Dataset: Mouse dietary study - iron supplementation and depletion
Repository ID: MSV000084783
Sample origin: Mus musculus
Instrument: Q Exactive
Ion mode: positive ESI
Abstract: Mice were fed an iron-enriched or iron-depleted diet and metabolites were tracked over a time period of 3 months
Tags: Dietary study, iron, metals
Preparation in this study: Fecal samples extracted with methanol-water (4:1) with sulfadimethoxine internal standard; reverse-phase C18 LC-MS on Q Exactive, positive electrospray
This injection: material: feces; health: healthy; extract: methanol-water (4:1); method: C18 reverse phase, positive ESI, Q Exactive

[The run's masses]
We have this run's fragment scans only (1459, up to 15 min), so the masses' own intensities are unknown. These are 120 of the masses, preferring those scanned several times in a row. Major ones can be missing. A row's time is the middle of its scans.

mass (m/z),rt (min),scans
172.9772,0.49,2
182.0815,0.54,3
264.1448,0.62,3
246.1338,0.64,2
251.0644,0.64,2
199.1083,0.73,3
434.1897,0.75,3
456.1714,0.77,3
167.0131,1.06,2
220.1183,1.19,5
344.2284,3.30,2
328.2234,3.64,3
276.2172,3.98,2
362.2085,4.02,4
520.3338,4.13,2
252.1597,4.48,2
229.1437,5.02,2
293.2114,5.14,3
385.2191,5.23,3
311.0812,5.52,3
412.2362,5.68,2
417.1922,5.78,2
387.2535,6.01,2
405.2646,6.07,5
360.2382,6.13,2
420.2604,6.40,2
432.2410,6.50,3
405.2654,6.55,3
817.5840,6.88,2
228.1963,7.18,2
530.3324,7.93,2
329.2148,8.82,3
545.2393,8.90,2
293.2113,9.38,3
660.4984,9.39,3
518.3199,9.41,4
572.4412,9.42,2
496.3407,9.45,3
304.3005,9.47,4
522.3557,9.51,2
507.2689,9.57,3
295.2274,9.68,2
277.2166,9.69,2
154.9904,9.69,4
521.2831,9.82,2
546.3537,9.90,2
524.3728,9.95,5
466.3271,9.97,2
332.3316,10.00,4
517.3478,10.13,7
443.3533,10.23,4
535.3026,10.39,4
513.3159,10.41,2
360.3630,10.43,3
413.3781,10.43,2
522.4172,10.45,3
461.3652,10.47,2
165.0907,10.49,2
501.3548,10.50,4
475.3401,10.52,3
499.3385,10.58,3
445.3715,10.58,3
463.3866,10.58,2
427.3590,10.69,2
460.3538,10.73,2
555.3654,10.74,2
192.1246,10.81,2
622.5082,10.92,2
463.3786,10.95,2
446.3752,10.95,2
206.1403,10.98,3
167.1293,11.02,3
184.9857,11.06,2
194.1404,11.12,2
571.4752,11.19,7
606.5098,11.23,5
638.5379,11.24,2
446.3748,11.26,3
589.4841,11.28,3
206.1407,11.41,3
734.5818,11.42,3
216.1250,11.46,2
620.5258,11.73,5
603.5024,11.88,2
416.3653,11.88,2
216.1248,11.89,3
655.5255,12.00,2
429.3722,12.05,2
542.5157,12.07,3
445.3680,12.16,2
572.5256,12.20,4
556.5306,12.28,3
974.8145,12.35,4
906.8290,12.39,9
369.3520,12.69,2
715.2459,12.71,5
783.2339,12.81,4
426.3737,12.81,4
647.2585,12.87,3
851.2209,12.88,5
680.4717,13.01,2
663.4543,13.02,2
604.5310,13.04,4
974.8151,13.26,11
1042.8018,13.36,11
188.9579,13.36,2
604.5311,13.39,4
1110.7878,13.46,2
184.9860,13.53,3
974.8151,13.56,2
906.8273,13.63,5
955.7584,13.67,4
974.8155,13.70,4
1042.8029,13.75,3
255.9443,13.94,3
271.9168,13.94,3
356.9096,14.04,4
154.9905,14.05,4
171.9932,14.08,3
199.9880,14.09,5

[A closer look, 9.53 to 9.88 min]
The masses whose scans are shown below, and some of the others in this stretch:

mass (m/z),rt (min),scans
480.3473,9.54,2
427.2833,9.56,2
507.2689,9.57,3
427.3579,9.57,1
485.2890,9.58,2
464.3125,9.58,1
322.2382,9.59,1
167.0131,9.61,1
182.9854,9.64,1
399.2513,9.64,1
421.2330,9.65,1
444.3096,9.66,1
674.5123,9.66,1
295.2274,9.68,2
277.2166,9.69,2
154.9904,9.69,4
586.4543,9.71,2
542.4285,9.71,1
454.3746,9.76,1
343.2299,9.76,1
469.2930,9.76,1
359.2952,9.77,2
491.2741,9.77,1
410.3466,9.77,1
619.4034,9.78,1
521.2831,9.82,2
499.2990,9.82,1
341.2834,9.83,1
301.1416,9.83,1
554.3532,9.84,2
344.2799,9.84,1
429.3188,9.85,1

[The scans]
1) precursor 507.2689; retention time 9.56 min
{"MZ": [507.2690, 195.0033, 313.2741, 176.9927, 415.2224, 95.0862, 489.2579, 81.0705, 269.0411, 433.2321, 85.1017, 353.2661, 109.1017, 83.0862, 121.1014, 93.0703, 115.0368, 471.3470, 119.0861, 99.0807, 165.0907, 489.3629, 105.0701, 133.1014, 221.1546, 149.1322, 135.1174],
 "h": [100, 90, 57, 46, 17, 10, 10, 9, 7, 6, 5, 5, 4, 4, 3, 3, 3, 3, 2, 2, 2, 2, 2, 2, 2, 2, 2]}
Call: [M+Na]+ of LPG 16:0, C22H45O9P.
Assigned peaks: 507.2690: C22H45NaO9P+ precursor | 433.2321: C19H39NaO7P+ | 415.2224: C19H37NaO6P+ | 353.2661: C19H38NaO4+ | 313.2741: C19H37O3+ | 269.0411: C6H15NaO8P+ | 195.0033: C3H9NaO6P+ | 176.9927: C3H7NaO5P+ | 109.1017: C8H13+ | 95.0862: C7H11+ | 85.1017: C6H13+ | 83.0862: C6H11+ | 81.0705: C6H9+

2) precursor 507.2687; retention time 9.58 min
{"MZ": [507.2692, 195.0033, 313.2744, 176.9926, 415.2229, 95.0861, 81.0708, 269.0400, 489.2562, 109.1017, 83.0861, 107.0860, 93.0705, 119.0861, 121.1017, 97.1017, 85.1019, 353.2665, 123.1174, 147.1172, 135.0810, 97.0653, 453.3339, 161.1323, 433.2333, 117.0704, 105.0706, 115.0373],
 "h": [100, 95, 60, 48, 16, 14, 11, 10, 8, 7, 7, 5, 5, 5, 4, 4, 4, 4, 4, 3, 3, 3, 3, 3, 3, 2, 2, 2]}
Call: [M+Na]+ of LPG 16:0, C22H45O9P.
Assigned peaks: 507.2692: C22H45NaO9P+ precursor | 415.2229: C19H37NaO6P+ | 353.2665: C19H38NaO4+ | 313.2744: C19H37O3+ | 195.0033: C3H9NaO6P+ | 176.9926: C3H7NaO5P+ | 123.1174: C9H15+ | 121.1017: C9H13+ | 119.0861: C9H11+ | 109.1017: C8H13+ | 107.0860: C8H11+ | 97.1017: C7H13+ | 95.0861: C7H11+ | 93.0705: C7H9+ | 85.1019: C6H13+ | 83.0861: C6H11+ | 81.0708: C6H9+

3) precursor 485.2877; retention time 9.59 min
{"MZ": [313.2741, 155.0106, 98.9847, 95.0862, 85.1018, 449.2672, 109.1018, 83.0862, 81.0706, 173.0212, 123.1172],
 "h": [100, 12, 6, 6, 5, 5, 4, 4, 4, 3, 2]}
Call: C22H45O9P, [M+H]+: LPG 16:0 or an isomer (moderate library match).
Assigned peaks: 449.2672: C22H42O7P+ | 313.2741: C19H37O3+ | 173.0212: C3H10O6P+ | 155.0106: C3H8O5P+ | 109.1018: C8H13+

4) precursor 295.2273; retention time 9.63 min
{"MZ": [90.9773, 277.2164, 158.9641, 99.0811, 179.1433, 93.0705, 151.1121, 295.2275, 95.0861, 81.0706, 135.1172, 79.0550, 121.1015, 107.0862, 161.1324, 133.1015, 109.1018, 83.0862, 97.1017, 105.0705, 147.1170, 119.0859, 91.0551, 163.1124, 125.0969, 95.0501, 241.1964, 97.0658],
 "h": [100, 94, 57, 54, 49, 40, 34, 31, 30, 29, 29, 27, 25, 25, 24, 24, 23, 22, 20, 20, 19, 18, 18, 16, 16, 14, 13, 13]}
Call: Ion formula C18H31O3+; adduct and structure open.
Assigned peaks: 295.2275: C18H31O3+ precursor | 277.2164: C18H29O2+ | 241.1964: C18H25+ | 179.1433: C12H19O+ | 163.1124: C11H15O+ | 161.1324: C12H17+ | 151.1121: C10H15O+ | 147.1170: C11H15+ | 135.1172: C10H15+ | 133.1015: C10H13+ | 125.0969: C8H13O+ | 121.1015: C9H13+ | 119.0859: C9H11+ | 109.1018: C8H13+ | 107.0862: C8H11+ | 105.0705: C8H9+ | 99.0811: C6H11O+ | 97.1017: C7H13+ | 97.0658: C6H9O+ | 95.0861: C7H11+ | 95.0501: C6H7O+ | 93.0705: C7H9+ | 91.0551: C7H7+ | 83.0862: C6H11+ | 81.0706: C6H9+ | 79.0550: C6H7+

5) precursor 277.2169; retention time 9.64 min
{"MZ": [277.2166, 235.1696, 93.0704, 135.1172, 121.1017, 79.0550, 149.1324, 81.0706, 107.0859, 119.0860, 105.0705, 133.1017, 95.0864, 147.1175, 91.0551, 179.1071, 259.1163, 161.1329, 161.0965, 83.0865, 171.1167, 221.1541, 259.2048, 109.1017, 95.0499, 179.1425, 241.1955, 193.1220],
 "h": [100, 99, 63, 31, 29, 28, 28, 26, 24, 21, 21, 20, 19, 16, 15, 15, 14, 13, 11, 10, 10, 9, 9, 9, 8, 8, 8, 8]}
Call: Ion formula C18H29O2+; adduct and structure open.
Assigned peaks: 277.2166: C18H29O2+ precursor | 241.1955: C18H25+ | 235.1696: C15H23O2+ | 221.1541: C14H21O2+ | 193.1220: C12H17O2+ | 179.1071: C11H15O2+ | 161.1329: C12H17+ | 161.0965: C11H13O+ | 149.1324: C11H17+ | 147.1175: C11H15+ | 135.1172: C10H15+ | 133.1017: C10H13+ | 121.1017: C9H13+ | 119.0860: C9H11+ | 109.1017: C8H13+ | 107.0859: C8H11+ | 105.0705: C8H9+ | 95.0864: C7H11+ | 95.0499: C6H7O+ | 93.0704: C7H9+ | 91.0551: C7H7+ | 83.0865: C6H11+ | 81.0706: C6H9+ | 79.0550: C6H7+

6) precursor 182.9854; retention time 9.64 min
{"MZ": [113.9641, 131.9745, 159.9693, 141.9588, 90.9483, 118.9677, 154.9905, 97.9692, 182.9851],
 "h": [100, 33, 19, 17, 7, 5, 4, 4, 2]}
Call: Likely inorganic or metal-containing ion.

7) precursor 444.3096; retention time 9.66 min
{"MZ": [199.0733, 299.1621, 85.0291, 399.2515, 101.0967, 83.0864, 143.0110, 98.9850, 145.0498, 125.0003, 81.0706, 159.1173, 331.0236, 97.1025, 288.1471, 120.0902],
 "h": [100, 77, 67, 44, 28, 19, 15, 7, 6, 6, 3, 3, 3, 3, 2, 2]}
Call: Ion C20H47NO7P+, likely [M+NH4]+ of C20H43O7P; structure open. A better scan would help confirm this.
Assigned peaks: 399.2515: C18H40O7P+ | 299.1621: C12H28O6P+ | 199.0733: C6H16O5P+ | 145.0498: C6H9O4+ | 143.0110: C2H8O5P+ | 125.0003: C2H6O4P+ | 101.0967: C6H13O+ | 98.9850: H4O4P+ | 85.0291: C4H5O2+ | 83.0864: C6H11+

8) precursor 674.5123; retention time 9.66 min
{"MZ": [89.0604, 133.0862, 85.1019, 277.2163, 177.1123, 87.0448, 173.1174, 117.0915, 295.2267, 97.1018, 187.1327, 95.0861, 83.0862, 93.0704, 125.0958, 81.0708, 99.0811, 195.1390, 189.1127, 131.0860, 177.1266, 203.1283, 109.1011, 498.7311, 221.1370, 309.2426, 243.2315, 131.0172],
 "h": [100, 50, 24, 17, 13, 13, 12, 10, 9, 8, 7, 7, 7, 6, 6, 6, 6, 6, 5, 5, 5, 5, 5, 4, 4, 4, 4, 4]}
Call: Small ions: 133.0862 C6H13O3+, 117.0915 C6H13O2+, 99.0811 C6H11O+, 97.1018 C7H13+, 95.0861 C7H11+, 93.0704 C7H9+, 89.0604 C4H9O2+, 87.0448 C4H7O2+, 85.1019 C6H13+, 83.0862 C6H11+, 81.0708 C6H9+. Possible markers: 133.0862 (polyethylene glycol unit), 89.0604 (polyethylene glycol unit).

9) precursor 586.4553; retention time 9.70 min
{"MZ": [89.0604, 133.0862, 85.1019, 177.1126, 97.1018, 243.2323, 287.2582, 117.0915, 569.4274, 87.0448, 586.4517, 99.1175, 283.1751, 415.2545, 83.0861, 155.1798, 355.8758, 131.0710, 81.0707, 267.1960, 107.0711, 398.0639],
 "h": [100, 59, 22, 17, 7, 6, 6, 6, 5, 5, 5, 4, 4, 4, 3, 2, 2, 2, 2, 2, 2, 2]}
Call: Likely CCCCCCCCCCCOCCOCCOCCOCCOCCOCCOCCOCCOCCO or a close isomer (C29H60O10, [M+NH4]+). Likely class: Organooxygen compounds.
Assigned peaks: 586.4517: C29H64NO10+ precursor | 569.4274: C29H61O10+ | 287.2582: C17H35O3+ | 243.2323: C15H31O2+ | 177.1126: C8H17O4+ | 133.0862: C6H13O3+ | 117.0915: C6H13O2+ | 99.1175: C7H15+ | 97.1018: C7H13+ | 89.0604: C4H9O2+ | 87.0448: C4H7O2+ | 85.1019: C6H13+

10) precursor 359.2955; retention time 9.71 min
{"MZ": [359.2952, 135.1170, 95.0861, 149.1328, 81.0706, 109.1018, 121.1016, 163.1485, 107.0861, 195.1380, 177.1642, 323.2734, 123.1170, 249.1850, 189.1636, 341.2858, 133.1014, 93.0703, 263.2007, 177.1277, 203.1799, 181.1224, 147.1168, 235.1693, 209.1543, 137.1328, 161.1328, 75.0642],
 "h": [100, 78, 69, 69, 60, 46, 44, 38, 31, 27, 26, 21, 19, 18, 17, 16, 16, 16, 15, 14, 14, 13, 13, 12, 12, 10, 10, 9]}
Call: Level 2: Lithocholic acid | C24H40O3 | [M+H-H2O]+ | CC(CCC(=O)O)C1CCC2C3CCC4CC(O)CCC4(C)C3CCC12C.
Assigned peaks: 359.2952: C24H39O2+ precursor | 341.2858: C24H37O+ | 323.2734: C24H35+ | 263.2007: C17H27O2+ | 249.1850: C16H25O2+ | 235.1693: C15H23O2+ | 209.1543: C13H21O2+ | 203.1799: C15H23+ | 195.1380: C12H19O2+ | 189.1636: C14H21+ | 181.1224: C11H17O2+ | 177.1642: C13H21+ | 177.1277: C12H17O+ | 163.1485: C12H19+ | 161.1328: C12H17+ | 149.1328: C11H17+ | 147.1168: C11H15+ | 137.1328: C10H17+ | 135.1170: C10H15+ | 133.1014: C10H13+ | 123.1170: C9H15+ | 121.1016: C9H13+ | 109.1018: C8H13+ | 107.0861: C8H11+ | 95.0861: C7H11+ | 93.0703: C7H9+ | 81.0706: C6H9+

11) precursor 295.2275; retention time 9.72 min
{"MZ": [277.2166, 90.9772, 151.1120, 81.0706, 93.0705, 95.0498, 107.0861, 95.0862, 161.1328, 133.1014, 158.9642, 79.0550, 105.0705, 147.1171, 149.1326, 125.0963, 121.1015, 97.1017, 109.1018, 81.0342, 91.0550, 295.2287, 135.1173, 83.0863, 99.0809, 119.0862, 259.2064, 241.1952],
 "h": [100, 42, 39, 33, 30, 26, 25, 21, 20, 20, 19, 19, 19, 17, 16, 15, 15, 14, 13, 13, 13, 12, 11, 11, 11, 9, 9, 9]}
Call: Ion formula C18H31O3+; adduct and structure open.
Assigned peaks: 295.2287: C18H31O3+ precursor | 277.2166: C18H29O2+ | 259.2064: C18H27O+ | 241.1952: C18H25+ | 161.1328: C12H17+ | 151.1120: C10H15O+ | 149.1326: C11H17+ | 147.1171: C11H15+ | 135.1173: C10H15+ | 133.1014: C10H13+ | 125.0963: C8H13O+ | 121.1015: C9H13+ | 119.0862: C9H11+ | 109.1018: C8H13+ | 107.0861: C8H11+ | 105.0705: C8H9+ | 99.0809: C6H11O+ | 97.1017: C7H13+ | 95.0862: C7H11+ | 95.0498: C6H7O+ | 93.0705: C7H9+ | 91.0550: C7H7+ | 83.0863: C6H11+ | 81.0706: C6H9+ | 81.0342: C5H5O+ | 79.0550: C6H7+

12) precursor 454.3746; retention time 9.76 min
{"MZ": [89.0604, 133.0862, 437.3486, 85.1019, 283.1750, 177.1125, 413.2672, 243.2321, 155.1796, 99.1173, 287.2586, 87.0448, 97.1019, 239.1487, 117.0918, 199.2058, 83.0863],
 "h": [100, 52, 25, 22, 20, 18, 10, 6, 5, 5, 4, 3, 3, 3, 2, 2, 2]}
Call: Tentatively CCCCCCCCCCCOCCOCCOCCOCCOCCOCCO or a related isomer (C23H48O7, [M+NH4]+).
Assigned peaks: 437.3486: C23H49O7+ | 283.1750: C12H27O7+ | 243.2321: C15H31O2+ | 177.1125: C8H17O4+ | 155.1796: C11H23+ | 133.0862: C6H13O3+ | 99.1173: C7H15+ | 89.0604: C4H9O2+ | 85.1019: C6H13+

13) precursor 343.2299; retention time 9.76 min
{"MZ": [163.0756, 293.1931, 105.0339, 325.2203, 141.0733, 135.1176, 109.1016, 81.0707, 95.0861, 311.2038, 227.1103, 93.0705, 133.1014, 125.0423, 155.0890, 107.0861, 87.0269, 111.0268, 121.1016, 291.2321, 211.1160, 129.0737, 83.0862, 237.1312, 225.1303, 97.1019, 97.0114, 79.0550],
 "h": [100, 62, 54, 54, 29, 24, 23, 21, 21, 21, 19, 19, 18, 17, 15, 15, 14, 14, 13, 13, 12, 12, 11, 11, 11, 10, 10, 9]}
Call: Losses from the precursor: H2O to 325.2203, CH4O to 311.2038. Ranked ion formulas (unconfirmed): C19H35O3S+ 0.55. Under C19H35O3S+: assigned product ions: 325.2203 C19H33O2S+, 311.2038 C18H31O2S+, 293.1931 C18H29OS+, 291.2321 C19H31O2+, 227.1103 C12H19O2S+, 211.1160 C12H19OS+, 163.0756 C10H11O2+, 155.0890 C9H15S+, 141.0733 C8H13S+, 135.1176 C10H15+, 133.1014 C10H13+, 129.0737 C7H13S+, 125.0423 C7H9S+, 121.1016 C9H13+, 111.0268 C6H7S+, 109.1016 C8H13+, 107.0861 C8H11+, 105.0339 C7H5O+, 97.1019 C7H13+, 97.0114 C5H5S+, 95.0861 C7H11+, 93.0705 C7H9+, 87.0269 C4H7S+, 83.0862 C6H11+, 81.0707 C6H9+, 79.0550 C6H7+.

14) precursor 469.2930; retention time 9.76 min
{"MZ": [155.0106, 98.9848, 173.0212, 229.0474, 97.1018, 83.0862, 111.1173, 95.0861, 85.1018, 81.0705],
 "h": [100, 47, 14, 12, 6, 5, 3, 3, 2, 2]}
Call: [M+H]+ of LPG O-16:1, C22H45O8P.
Assigned peaks: 229.0474: C6H14O7P+ | 173.0212: C3H10O6P+ | 155.0106: C3H8O5P+ | 98.9848: H4O4P+ | 97.1018: C7H13+ | 83.0862: C6H11+

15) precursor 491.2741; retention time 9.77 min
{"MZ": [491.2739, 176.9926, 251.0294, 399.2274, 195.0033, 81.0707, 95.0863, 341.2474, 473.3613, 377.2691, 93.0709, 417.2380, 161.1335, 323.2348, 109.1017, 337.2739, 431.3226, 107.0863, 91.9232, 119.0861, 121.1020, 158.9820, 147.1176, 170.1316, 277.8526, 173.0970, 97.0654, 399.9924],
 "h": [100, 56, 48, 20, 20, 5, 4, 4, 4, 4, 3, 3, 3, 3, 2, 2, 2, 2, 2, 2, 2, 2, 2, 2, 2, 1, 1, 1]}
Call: Comes out with scan 14, and together they fit one molecule, C22H45O8P, as [M+H]+ there and [M+Na]+ here. Tentatively the lipid LPG O-16:1 (C22H45O8P, [M+Na]+).
Assigned peaks: 491.2739: C22H45NaO8P+ precursor | 417.2380: C19H39NaO6P+ | 399.2274: C19H37NaO5P+ | 251.0294: C6H13NaO7P+ | 195.0033: C3H9NaO6P+ | 176.9926: C3H7NaO5P+ | 161.1335: C12H17+ | 109.1017: C8H13+ | 95.0863: C7H11+ | 93.0709: C7H9+ | 81.0707: C6H9+

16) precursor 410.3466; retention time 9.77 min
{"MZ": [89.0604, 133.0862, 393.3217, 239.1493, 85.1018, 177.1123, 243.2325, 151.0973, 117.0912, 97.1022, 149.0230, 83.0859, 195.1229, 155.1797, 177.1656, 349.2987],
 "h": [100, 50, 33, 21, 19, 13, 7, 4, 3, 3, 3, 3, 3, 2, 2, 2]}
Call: Tentatively 2-[2-[2-[2-(2-undecoxyethoxy)ethoxy]ethoxy]ethoxy]ethanol, CCCCCCCCCCCOCCOCCOCCOCCOCCO or a related isomer (C21H44O6, [M+NH4]+). Likely class: Organooxygen compounds.
Assigned peaks: 393.3217: C21H45O6+ | 239.1493: C10H23O6+ | 85.1018: C6H13+

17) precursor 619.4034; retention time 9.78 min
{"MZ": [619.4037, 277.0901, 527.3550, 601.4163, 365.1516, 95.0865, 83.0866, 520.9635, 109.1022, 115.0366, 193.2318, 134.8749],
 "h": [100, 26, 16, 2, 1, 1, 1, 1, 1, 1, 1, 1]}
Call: Ranked ion formulas (unconfirmed): C30H60NaO11+ 0.53. Top candidate: [M+Na]+ of C30H60O11. Under C30H60NaO11+: peaks explained: 527.3550 C27H52NaO8+, 277.0901 C9H18NaO8+, 115.0366 C3H8NaO3+, 109.1022 C8H13+, 95.0865 C7H11+, 83.0866 C6H11+.

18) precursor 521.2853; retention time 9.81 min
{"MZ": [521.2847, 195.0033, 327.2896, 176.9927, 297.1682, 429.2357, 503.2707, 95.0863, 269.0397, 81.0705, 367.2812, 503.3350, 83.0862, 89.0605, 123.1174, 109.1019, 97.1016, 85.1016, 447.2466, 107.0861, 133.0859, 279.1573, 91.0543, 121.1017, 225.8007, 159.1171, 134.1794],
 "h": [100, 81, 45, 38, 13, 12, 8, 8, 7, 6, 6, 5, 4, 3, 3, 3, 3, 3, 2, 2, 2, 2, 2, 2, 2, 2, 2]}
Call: Tentatively the lipid LPG 17:0 (C23H47O9P, [M+Na]+). Another ion of the same compound would help confirm this.
Assigned peaks: 521.2847: C23H47NaO9P+ precursor | 327.2896: C20H39O3+ | 297.1682: C14H26NaO5+ | 195.0033: C3H9NaO6P+ | 176.9927: C3H7NaO5P+ | 123.1174: C9H15+ | 109.1019: C8H13+ | 95.0863: C7H11+ | 89.0605: C4H9O2+ | 83.0862: C6H11+ | 81.0705: C6H9+

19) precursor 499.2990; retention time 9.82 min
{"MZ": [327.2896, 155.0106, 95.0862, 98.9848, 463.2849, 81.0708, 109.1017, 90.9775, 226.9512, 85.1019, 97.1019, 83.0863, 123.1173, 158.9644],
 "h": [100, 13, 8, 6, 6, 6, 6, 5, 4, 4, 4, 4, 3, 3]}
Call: Small ions: 109.1017 C8H13+, 95.0862 C7H11+, 81.0708 C6H9+.

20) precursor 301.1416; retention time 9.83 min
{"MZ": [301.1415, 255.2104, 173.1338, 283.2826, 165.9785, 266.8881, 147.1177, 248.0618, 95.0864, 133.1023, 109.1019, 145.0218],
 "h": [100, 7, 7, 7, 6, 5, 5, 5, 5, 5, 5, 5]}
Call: Tentative composition C16H22NaO4+. A better scan would help confirm this.

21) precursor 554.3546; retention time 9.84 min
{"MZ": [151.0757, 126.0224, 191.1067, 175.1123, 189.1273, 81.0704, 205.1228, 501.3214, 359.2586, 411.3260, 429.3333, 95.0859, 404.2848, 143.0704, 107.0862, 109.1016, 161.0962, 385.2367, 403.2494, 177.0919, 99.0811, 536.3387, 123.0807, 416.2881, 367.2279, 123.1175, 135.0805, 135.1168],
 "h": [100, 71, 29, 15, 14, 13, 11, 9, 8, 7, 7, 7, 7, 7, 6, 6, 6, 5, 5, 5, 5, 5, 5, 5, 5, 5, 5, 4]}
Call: Ion C30H52NO6S+, likely [M+H]+ of C30H51NO6S; structure open. Likely class: Prenol lipids.
Chance of each structure for C30H51NO6S [M+H]+: Cc1c(O)cc2c(c1C)OC(C)(CCCC(C)CCCC(C)CCCC(C)C(=O)NCCS(=O)(=O)O)CC2 (in silico), p=20% | something else, p=80%
Assigned peaks: 411.3260: C28H43O2+ | 404.2848: C21H42NO4S+ | 403.2494: C24H35O5+ | 359.2586: C23H35O3+ | 205.1228: C13H17O2+ | 191.1067: C12H15O2+ | 189.1273: C13H17O+ | 177.0919: C11H13O2+ | 175.1123: C12H15O+ | 161.0962: C11H13O+ | 151.0757: C9H11O2+ | 143.0704: C7H11O3+ | 135.1168: C10H15+ | 135.0805: C9H11O+ | 126.0224: C2H8NO3S+ | 123.1175: C9H15+ | 123.0807: C8H11O+ | 109.1016: C8H13+ | 107.0862: C8H11+ | 99.0811: C6H11O+ | 95.0859: C7H11+ | 81.0704: C6H9+

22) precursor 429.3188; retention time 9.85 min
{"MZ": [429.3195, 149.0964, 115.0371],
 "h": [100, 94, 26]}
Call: Ion C22H46NaO6+, likely [M+Na]+ of C22H46O6; structure open.
Assigned peaks: 429.3195: C22H46NaO6+ precursor | 149.0964: C10H13O+ | 115.0371: C3H8NaO3+

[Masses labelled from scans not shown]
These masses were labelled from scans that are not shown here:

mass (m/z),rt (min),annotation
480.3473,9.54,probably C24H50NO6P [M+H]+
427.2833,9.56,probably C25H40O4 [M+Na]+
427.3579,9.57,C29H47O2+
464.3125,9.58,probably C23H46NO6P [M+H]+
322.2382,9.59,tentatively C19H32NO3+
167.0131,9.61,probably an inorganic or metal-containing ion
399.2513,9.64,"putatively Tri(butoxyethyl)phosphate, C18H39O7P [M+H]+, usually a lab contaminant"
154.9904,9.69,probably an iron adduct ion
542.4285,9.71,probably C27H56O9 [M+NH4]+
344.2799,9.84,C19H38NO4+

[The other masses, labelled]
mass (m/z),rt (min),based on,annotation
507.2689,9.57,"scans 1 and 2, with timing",probably [M+Na]+ of the molecule that gives 485.2890 (tentatively LPG 16:0 or an isomer)
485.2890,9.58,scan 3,"tentatively LPG 16:0 or an isomer, C22H45O9P [M+H]+"
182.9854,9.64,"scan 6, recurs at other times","probably an inorganic or metal-containing ion (perhaps background, or a peak's tail)"
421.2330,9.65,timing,"probably [M+Na]+ of the molecule that gives 399.2513 (putatively Tri(butoxyethyl)phosphate), usually a lab contaminant"
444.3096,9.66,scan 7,probably C20H43O7P [M+NH4]+
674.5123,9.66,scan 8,unassigned
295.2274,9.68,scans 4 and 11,C18H31O3+
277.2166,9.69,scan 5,C18H29O2+
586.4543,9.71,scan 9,"likely CCCCCCCCCCCOCCOCCOCCOCCOCCOCCOCCOCCOCCO or an isomer, C29H60O10 [M+NH4]+, usually a lab contaminant"
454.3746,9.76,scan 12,"tentatively CCCCCCCCCCCOCCOCCOCCOCCOCCOCCO or an isomer, C23H48O7 [M+NH4]+, usually a lab contaminant"
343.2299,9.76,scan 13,unassigned
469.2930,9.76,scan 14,"LPG O-16:1, C22H45O8P [M+H]+"
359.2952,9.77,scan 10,"putatively Lithocholic acid, C24H40O3 [M+H-H2O]+"
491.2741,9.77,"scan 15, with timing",probably [M+Na]+ of the molecule that gives 469.2930 (LPG O-16:1)
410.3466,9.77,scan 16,"tentatively 2-[2-[2-[2-(2-undecoxyethoxy)ethoxy]ethoxy]ethoxy]ethanol or an isomer, C21H44O6 [M+NH4]+, usually a lab contaminant"
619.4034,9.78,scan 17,unassigned
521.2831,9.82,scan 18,"tentatively LPG 17:0, C23H47O9P [M+Na]+"
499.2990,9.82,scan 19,unassigned
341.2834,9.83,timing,probably [M+H-2H2O]+ of the molecule that gives 359.2952 (putatively Lithocholic acid)
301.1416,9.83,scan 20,tentatively C16H22NaO4+
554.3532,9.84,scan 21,probably C30H51NO6S [M+H]+
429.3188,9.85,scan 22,probably C22H46O6 [M+Na]+

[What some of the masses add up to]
- At 9.58 min, 2 masses probably come from one molecule, tentatively LPG 16:0 or an isomer (C22H45O9P): 485.2890 [M+H]+ and 507.2689 [M+Na]+.
- At 9.64 min, 2 masses probably come from one molecule, putatively Tri(butoxyethyl)phosphate (C18H39O7P), usually a lab contaminant: 399.2513 [M+H]+ and 421.2330 [M+Na]+.
- At 9.76 min, 2 masses probably come from one molecule, LPG O-16:1 (C22H45O8P): 469.2930 [M+H]+ and 491.2741 [M+Na]+.
- At 9.77 min, 2 masses probably come from one molecule, putatively Lithocholic acid (C24H40O3): 359.2952 [M+H-H2O]+ and 341.2834 [M+H-2H2O]+.